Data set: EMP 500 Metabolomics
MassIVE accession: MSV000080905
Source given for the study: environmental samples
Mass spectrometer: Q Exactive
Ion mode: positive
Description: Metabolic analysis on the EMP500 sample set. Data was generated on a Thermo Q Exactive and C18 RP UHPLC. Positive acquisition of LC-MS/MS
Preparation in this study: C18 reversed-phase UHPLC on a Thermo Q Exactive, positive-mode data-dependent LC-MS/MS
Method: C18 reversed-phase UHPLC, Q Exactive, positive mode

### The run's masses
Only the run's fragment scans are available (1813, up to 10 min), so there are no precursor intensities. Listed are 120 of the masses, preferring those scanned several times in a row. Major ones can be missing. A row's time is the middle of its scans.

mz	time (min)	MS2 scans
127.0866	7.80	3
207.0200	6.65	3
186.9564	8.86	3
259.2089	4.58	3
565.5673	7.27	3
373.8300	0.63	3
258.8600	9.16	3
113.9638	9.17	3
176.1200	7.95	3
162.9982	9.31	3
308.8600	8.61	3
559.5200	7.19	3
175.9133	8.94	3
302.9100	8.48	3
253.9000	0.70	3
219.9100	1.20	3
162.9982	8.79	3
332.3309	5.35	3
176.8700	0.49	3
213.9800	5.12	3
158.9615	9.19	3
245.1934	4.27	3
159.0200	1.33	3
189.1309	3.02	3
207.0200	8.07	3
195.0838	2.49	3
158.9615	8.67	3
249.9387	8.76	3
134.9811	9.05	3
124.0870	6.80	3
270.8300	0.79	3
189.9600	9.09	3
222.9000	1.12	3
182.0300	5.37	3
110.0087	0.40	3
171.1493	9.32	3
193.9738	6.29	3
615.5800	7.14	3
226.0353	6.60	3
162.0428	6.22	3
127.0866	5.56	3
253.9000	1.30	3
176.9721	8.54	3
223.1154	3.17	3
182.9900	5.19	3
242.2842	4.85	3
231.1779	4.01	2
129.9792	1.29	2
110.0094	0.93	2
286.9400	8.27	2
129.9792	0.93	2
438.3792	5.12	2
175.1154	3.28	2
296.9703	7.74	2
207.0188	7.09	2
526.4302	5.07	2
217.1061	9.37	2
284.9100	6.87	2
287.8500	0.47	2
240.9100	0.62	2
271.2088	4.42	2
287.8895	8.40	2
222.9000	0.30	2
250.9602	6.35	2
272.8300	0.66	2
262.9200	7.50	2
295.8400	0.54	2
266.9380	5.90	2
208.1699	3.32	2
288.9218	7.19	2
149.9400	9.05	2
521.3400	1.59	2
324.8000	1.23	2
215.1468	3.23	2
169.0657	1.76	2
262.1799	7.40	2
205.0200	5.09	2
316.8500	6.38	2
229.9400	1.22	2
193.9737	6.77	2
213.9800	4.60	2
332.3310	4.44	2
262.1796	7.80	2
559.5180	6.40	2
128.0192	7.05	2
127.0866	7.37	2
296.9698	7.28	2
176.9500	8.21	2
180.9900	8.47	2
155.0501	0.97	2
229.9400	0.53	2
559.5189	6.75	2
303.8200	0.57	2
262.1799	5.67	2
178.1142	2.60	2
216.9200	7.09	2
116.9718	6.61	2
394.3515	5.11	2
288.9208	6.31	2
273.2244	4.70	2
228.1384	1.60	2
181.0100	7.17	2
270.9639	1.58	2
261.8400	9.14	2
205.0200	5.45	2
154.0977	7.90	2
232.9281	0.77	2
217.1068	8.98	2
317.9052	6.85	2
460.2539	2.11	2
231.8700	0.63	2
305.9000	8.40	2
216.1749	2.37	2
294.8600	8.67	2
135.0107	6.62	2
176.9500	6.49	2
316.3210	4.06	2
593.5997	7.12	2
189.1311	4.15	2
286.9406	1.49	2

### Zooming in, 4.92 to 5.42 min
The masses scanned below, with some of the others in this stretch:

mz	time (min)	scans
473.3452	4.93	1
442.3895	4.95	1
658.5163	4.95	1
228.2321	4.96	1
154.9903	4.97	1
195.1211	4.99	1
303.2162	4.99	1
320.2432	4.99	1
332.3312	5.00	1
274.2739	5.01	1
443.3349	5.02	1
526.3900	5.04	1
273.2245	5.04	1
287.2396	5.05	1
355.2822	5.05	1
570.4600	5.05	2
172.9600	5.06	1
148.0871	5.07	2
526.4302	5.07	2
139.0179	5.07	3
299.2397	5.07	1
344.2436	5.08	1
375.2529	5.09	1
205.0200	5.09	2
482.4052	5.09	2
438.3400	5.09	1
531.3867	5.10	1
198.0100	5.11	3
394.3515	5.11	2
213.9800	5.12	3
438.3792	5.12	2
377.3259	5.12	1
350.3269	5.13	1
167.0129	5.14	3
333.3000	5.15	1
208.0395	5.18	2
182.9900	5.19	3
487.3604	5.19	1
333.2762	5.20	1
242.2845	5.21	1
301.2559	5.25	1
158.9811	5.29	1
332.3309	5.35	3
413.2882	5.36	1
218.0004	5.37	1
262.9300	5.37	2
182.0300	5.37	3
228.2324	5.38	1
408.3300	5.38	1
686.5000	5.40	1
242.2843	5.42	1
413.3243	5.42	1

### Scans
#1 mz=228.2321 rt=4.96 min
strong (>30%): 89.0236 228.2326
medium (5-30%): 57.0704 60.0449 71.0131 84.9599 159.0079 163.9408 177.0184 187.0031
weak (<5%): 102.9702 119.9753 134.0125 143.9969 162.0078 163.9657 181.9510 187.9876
Tentative composition C14H30NO+.

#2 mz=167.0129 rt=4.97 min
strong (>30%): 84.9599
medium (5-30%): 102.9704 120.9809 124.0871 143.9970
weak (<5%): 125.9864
Reads as calcium adduct ion (CaC5H7N2O2+).

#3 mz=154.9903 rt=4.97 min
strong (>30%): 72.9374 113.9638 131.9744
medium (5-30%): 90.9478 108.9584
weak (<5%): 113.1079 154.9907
Likely inorganic or metal-containing ion.

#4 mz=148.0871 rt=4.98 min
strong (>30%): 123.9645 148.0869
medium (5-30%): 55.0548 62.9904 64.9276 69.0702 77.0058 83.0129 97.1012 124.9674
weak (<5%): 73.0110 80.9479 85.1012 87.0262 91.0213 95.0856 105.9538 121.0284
Tentative composition C7H15OS+. The selected precursor is its M+1 isotope peak.

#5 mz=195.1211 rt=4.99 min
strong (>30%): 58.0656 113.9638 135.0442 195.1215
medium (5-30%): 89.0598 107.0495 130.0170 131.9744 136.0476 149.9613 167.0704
Tentatively (4-carboxyphenyl)methyl-trimethylazanium, C[N+](C)(C)Cc1ccc(C(=O)O)cc1 (C11H16NO2, [M]+). The selected precursor is its M+1 isotope peak.

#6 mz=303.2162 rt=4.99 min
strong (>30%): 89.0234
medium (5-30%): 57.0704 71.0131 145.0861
Tentatively dibutyl 2-butoxybutanedioate, CCCCOC(=O)CC(OCCCC)C(=O)OCCCC (C16H30O5, [M+H]+).
Candidates for C16H30O5 [M+H]+, with the chance of each: 0.60 dibutyl 2-butoxybutanedioate, CCCCOC(=O)CC(OCCCC)C(=O)OCCCC | 0.09 bis(2-methylpropyl) 2-(2-methylpropoxy)butanedioate, CC(C)COC(=O)CC(OCC(C)C)C(=O)OCC(C)C | 0.31 not listed
Assigned peaks: m/z 145.0861 C7H13O3+ (loss of C9H18O2) | m/z 89.0234 C3H5O3+ | m/z 71.0131 C3H3O2+ | m/z 57.0704 C4H9+

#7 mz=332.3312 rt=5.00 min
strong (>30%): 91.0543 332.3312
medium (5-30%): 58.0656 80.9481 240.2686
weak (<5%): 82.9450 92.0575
Likely Benzyl-dimethyl-tetradecylammonium, CCCCCCCCCCCCCC[N+](C)(C)Cc1ccccc1 or a close isomer (C23H42N, [M]+). Class: Benzene and substituted derivatives.
Assigned peaks: m/z 332.3312 C23H42N+ (precursor) | m/z 240.2686 C16H34N+ (loss of C7H8) | m/z 91.0543 C7H7+ | m/z 58.0656 C3H8N+

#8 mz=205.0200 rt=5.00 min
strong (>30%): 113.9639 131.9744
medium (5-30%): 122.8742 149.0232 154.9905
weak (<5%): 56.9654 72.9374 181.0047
Likely inorganic or metal-containing ion.

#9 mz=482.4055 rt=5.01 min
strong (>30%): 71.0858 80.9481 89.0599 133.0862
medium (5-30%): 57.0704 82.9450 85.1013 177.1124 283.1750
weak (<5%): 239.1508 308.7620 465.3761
C25H56NO7+; most likely C25H52O7 as [M+NH4]+. No structure assigned.
Candidates for C25H52O7 [M+NH4]+, with the chance of each: 0.29 CCCCCCCCCCCCCOCCOCCOCCOCCOCCOCCO | 0.06 CCCCCCCCCCCC(C)OCCOCCOCCOCCOCCOCCO (in silico) | 0.65 not listed
Assigned peaks: m/z 283.1750 C12H27O7+ (loss of C13H29N) | m/z 85.1013 C6H13+ | m/z 71.0858 C5H11+ | m/z 57.0704 C4H9+

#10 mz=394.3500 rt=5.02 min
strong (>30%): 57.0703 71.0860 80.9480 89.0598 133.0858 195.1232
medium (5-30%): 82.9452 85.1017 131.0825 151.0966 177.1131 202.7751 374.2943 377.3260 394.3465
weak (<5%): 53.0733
C21H48NO5+; most likely C21H44O5 as [M+NH4]+. No structure assigned. Class: Organooxygen compounds.
Assigned peaks: m/z 377.3260 C21H45O5+ (loss of NH3) | m/z 195.1232 C8H19O5+ (loss of C13H29N) | m/z 151.0966 C6H15O4+ | m/z 85.1017 C6H13+ | m/z 71.0860 C5H11+ | m/z 57.0703 C4H9+

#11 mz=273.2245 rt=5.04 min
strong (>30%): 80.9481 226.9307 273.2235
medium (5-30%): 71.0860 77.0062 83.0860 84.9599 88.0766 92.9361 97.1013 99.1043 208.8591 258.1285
Not annotated.

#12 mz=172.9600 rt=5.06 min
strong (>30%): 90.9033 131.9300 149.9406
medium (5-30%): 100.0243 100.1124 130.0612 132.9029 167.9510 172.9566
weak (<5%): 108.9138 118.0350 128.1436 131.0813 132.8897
Likely inorganic or metal-containing ion.

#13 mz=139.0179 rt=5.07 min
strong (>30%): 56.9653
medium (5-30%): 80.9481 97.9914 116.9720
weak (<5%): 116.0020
Likely inorganic or metal-containing ion.

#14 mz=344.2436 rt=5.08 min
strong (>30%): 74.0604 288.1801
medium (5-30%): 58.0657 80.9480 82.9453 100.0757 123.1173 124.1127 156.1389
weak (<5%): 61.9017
C18H34NO5+; most likely C18H33NO5 as [M+H]+. No structure assigned.
Assigned peaks: m/z 288.1801 C14H26NO5+ (loss of C4H8) | m/z 156.1389 C9H18NO+ (loss of C9H16O4) | m/z 124.1127 C8H14N+ | m/z 123.1173 C9H15+ | m/z 100.0757 C5H10NO+ | m/z 74.0604 C3H8NO+ | m/z 58.0657 C3H8N+

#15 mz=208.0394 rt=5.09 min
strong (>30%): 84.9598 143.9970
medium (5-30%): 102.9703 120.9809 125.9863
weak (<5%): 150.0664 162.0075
Reads as calcium adduct ion (CaC7H10N3O2+).

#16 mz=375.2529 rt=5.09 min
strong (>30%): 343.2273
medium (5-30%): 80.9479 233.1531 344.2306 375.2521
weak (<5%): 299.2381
C23H35O4+; most likely C23H34O4 as [M+H]+. No structure assigned. Class: Organooxygen compounds.
Candidates for C23H34O4 [M+H]+, with the chance of each: 0.10 COC(=O)C1CCCCC1C(=O)c1cc(C(C)(C)C)c(O)c(C(C)(C)C)c1 (in silico) | 0.90 not listed
Assigned peaks: m/z 375.2521 C23H35O4+ (precursor) | m/z 343.2273 C22H31O3+ (loss of CH4O) | m/z 299.2381 C21H31O+ (loss of C2H4O3) | m/z 233.1531 C15H21O2+ (loss of C8H14O2)

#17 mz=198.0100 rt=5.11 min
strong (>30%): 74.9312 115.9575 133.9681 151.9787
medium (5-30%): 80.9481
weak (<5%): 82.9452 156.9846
Likely inorganic or metal-containing ion.

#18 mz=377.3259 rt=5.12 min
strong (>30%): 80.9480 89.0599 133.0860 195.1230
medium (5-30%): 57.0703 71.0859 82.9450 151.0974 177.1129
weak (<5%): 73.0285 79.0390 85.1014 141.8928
Comes out with scan 10, and the two masses fit one molecule, C21H44O5, as [M+NH4]+ there and [M+H]+ here. [M+H]+ of C21H44O5; a weak lead is 2-[2-[2-(2-tridecoxyethoxy)ethoxy]ethoxy]ethanol, CCCCCCCCCCCCCOCCOCCOCCOCCO or something close to it. Class: Organooxygen compounds.
Assigned peaks: m/z 195.1230 C8H19O5+ (loss of C13H26) | m/z 151.0974 C6H15O4+ | m/z 85.1014 C6H13+ | m/z 73.0285 C3H5O2+ | m/z 71.0859 C5H11+ | m/z 57.0703 C4H9+

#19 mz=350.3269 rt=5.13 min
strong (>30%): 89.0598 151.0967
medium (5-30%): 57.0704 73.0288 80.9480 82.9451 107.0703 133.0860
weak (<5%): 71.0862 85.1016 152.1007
C19H44NO4+; most likely C19H40O4 as [M+NH4]+. No structure assigned. Class: Organooxygen compounds.
Candidates for C19H40O4 [M+NH4]+, with the chance of each: 0.50 2-[2-(2-tridecoxyethoxy)ethoxy]ethanol, CCCCCCCCCCCCCOCCOCCOCCO | 0.07 2-[2-(2-tridecan-2-yloxyethoxy)ethoxy]ethanol, CCCCCCCCCCCC(C)OCCOCCOCCO | 0.03 2-[2-[2-(11-methyldodecoxy)ethoxy]ethoxy]ethanol, CC(C)CCCCCCCCCCOCCOCCOCCO | 0.40 not listed
Assigned peaks: m/z 151.0967 C6H15O4+ (loss of C13H29N) | m/z 107.0703 C4H11O3+ | m/z 85.1016 C6H13+ | m/z 73.0288 C3H5O2+ | m/z 71.0862 C5H11+ | m/z 57.0704 C4H9+

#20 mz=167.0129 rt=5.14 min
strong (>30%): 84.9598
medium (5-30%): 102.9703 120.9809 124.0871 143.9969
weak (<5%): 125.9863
Reads as calcium adduct ion (CaC5H7N2O2+).

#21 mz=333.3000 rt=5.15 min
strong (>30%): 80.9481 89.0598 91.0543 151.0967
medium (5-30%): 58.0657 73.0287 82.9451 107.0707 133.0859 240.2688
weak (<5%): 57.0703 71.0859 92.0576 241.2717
Elutes with scan 19, and the two masses fit one molecule, C19H40O4, as [M+NH4]+ there and [M+H]+ here. That would make the ion C19H41O4+.
Assigned peaks: m/z 151.0967 C6H15O4+ (loss of C13H26) | m/z 107.0707 C4H11O3+ | m/z 91.0543 C7H7+ | m/z 73.0287 C3H5O2+ | m/z 71.0859 C5H11+ | m/z 57.0703 C4H9+

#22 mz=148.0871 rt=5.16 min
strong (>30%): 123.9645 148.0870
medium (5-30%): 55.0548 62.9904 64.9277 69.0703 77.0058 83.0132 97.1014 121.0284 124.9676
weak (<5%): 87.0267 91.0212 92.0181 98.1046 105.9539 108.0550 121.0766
Tentative composition C8H10N3+. This scan alone may not settle the call.

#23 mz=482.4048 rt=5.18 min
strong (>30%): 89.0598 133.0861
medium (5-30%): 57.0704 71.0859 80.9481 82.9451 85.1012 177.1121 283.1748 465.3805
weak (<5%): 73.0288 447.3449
C25H56NO7+; most likely C25H52O7 as [M+NH4]+. No structure assigned. Class: Organooxygen compounds.
Assigned peaks: m/z 465.3805 C25H53O7+ (loss of NH3) | m/z 283.1748 C12H27O7+ (loss of C13H29N) | m/z 85.1012 C6H13+ | m/z 71.0859 C5H11+ | m/z 57.0704 C4H9+

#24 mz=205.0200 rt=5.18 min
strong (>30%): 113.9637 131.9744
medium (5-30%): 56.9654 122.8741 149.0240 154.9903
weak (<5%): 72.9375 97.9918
Likely inorganic or metal-containing ion.

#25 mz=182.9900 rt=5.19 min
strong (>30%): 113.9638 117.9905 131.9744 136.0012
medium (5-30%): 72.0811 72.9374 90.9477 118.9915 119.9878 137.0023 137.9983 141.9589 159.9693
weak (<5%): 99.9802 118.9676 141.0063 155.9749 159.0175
Likely inorganic or metal-containing ion.

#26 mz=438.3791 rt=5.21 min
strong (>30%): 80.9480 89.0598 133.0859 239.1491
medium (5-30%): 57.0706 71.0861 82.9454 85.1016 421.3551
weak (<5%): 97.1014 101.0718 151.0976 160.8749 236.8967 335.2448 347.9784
C23H52NO6+; most likely C23H48O6 as [M+NH4]+. No structure assigned. Class: Organooxygen compounds.
Assigned peaks: m/z 421.3551 C23H49O6+ (loss of NH3) | m/z 239.1491 C10H23O6+ (loss of C13H29N) | m/z 85.1016 C6H13+ | m/z 71.0861 C5H11+ | m/z 57.0706 C4H9+

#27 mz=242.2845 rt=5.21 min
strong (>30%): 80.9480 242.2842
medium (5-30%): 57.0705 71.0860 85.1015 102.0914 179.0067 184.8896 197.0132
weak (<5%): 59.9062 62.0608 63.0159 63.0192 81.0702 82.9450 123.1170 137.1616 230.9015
Composition C16H36N+; not identified further.

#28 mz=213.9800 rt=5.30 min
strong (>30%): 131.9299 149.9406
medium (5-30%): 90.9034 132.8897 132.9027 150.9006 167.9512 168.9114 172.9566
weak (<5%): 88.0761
Likely inorganic or metal-containing ion.

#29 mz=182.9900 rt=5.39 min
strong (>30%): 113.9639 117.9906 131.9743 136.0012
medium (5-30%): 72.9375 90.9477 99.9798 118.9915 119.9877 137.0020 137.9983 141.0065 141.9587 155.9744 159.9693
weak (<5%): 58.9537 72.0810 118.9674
Likely inorganic or metal-containing ion.

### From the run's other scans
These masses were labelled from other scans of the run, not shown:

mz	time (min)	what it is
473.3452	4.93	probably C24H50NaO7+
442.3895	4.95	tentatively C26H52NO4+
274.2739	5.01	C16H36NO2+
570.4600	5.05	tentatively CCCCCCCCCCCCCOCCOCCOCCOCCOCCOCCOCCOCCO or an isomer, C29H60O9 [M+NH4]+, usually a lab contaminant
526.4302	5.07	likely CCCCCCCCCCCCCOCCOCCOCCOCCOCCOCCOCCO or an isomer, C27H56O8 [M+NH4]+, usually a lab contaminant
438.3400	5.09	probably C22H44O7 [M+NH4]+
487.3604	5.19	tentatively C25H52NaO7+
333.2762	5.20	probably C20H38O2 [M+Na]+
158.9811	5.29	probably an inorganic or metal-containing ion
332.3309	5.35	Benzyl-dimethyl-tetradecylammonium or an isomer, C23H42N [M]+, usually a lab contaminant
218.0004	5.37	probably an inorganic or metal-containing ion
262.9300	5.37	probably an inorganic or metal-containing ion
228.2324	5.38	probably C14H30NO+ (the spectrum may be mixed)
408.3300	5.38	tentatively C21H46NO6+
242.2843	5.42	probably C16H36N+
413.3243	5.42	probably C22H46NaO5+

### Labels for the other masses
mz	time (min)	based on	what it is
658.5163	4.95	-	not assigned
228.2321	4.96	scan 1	tentatively C14H30NO+
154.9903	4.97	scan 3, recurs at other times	probably an inorganic or metal-containing ion (perhaps background, or a peak's tail)
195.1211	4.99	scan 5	perhaps an isotope peak of C11H16NO2+
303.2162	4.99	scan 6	tentatively dibutyl 2-butoxybutanedioate, C16H30O5 [M+H]+, usually a lab contaminant
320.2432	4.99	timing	probably [M+NH4]+ of the molecule that gives 303.2162 (tentatively dibutyl 2-butoxybutanedioate), usually a lab contaminant
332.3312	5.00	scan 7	likely Benzyl-dimethyl-tetradecylammonium or an isomer, C23H42N [M]+, usually a lab contaminant
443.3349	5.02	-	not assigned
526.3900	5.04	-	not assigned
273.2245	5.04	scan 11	not assigned
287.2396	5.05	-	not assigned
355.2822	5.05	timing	probably [M+Na]+ of the molecule that gives 350.3269 (C19H40O4)
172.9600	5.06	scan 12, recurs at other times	probably an inorganic or metal-containing ion (perhaps background, or a peak's tail)
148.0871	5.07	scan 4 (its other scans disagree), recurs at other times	perhaps an isotope peak of C7H15OS+ (perhaps background, or a peak's tail)
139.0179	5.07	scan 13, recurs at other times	probably an inorganic or metal-containing ion (perhaps background, or a peak's tail)
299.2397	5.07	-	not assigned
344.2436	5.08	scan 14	probably C18H33NO5 [M+H]+
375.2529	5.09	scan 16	probably C23H34O4 [M+H]+
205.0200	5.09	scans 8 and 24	probably an inorganic or metal-containing ion
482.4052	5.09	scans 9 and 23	probably C25H52O7 [M+NH4]+
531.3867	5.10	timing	probably [M+Na]+ of the molecule that gives 526.4302 (likely CCCCCCCCCCCCCOCCOCCOCCOCCOCCOCCOCCO or an isomer), usually a lab contaminant
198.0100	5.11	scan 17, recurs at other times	probably an inorganic or metal-containing ion (perhaps background, or a peak's tail)
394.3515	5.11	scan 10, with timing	probably [M+NH4]+ of the molecule that gives 377.3259 (C21H44O5), usually a lab contaminant
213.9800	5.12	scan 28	probably an inorganic or metal-containing ion
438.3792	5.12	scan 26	probably C23H48O6 [M+NH4]+
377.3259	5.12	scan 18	tentatively 2-[2-[2-(2-tridecoxyethoxy)ethoxy]ethoxy]ethanol or an isomer, C21H44O5 [M+H]+, usually a lab contaminant
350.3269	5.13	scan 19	probably C19H40O4 [M+NH4]+
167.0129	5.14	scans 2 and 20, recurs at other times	probably a calcium adduct ion (perhaps background, or a peak's tail)
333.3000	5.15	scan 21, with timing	probably [M+H]+ of the molecule that gives 350.3269 (C19H40O4)
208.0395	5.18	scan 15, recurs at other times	probably a calcium adduct ion (perhaps background, or a peak's tail)
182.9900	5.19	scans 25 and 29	probably an inorganic or metal-containing ion
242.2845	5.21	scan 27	probably C16H36N+
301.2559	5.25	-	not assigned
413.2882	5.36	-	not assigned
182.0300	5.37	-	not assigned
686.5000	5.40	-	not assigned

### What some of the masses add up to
- At 4.99 min, 2 masses probably come from one molecule, tentatively dibutyl 2-butoxybutanedioate (C16H30O5), usually a lab contaminant: 303.2162 [M+H]+ and 320.2432 [M+NH4]+.
- At 5.07 min, 2 masses probably come from one molecule, likely CCCCCCCCCCCCCOCCOCCOCCOCCOCCOCCOCCO or an isomer (C27H56O8), usually a lab contaminant: 526.4302 [M+NH4]+ and 531.3867 [M+Na]+.
- At 5.12 min, 2 masses probably come from one molecule, tentatively 2-[2-[2-(2-tridecoxyethoxy)ethoxy]ethoxy]ethanol or an isomer (C21H44O5), usually a lab contaminant: 377.3259 [M+H]+ and 394.3515 [M+NH4]+.
- At 5.13 min, 3 masses probably come from one molecule, C19H40O4: 350.3269 [M+NH4]+, 333.3000 [M+H]+ and 355.2822 [M+Na]+.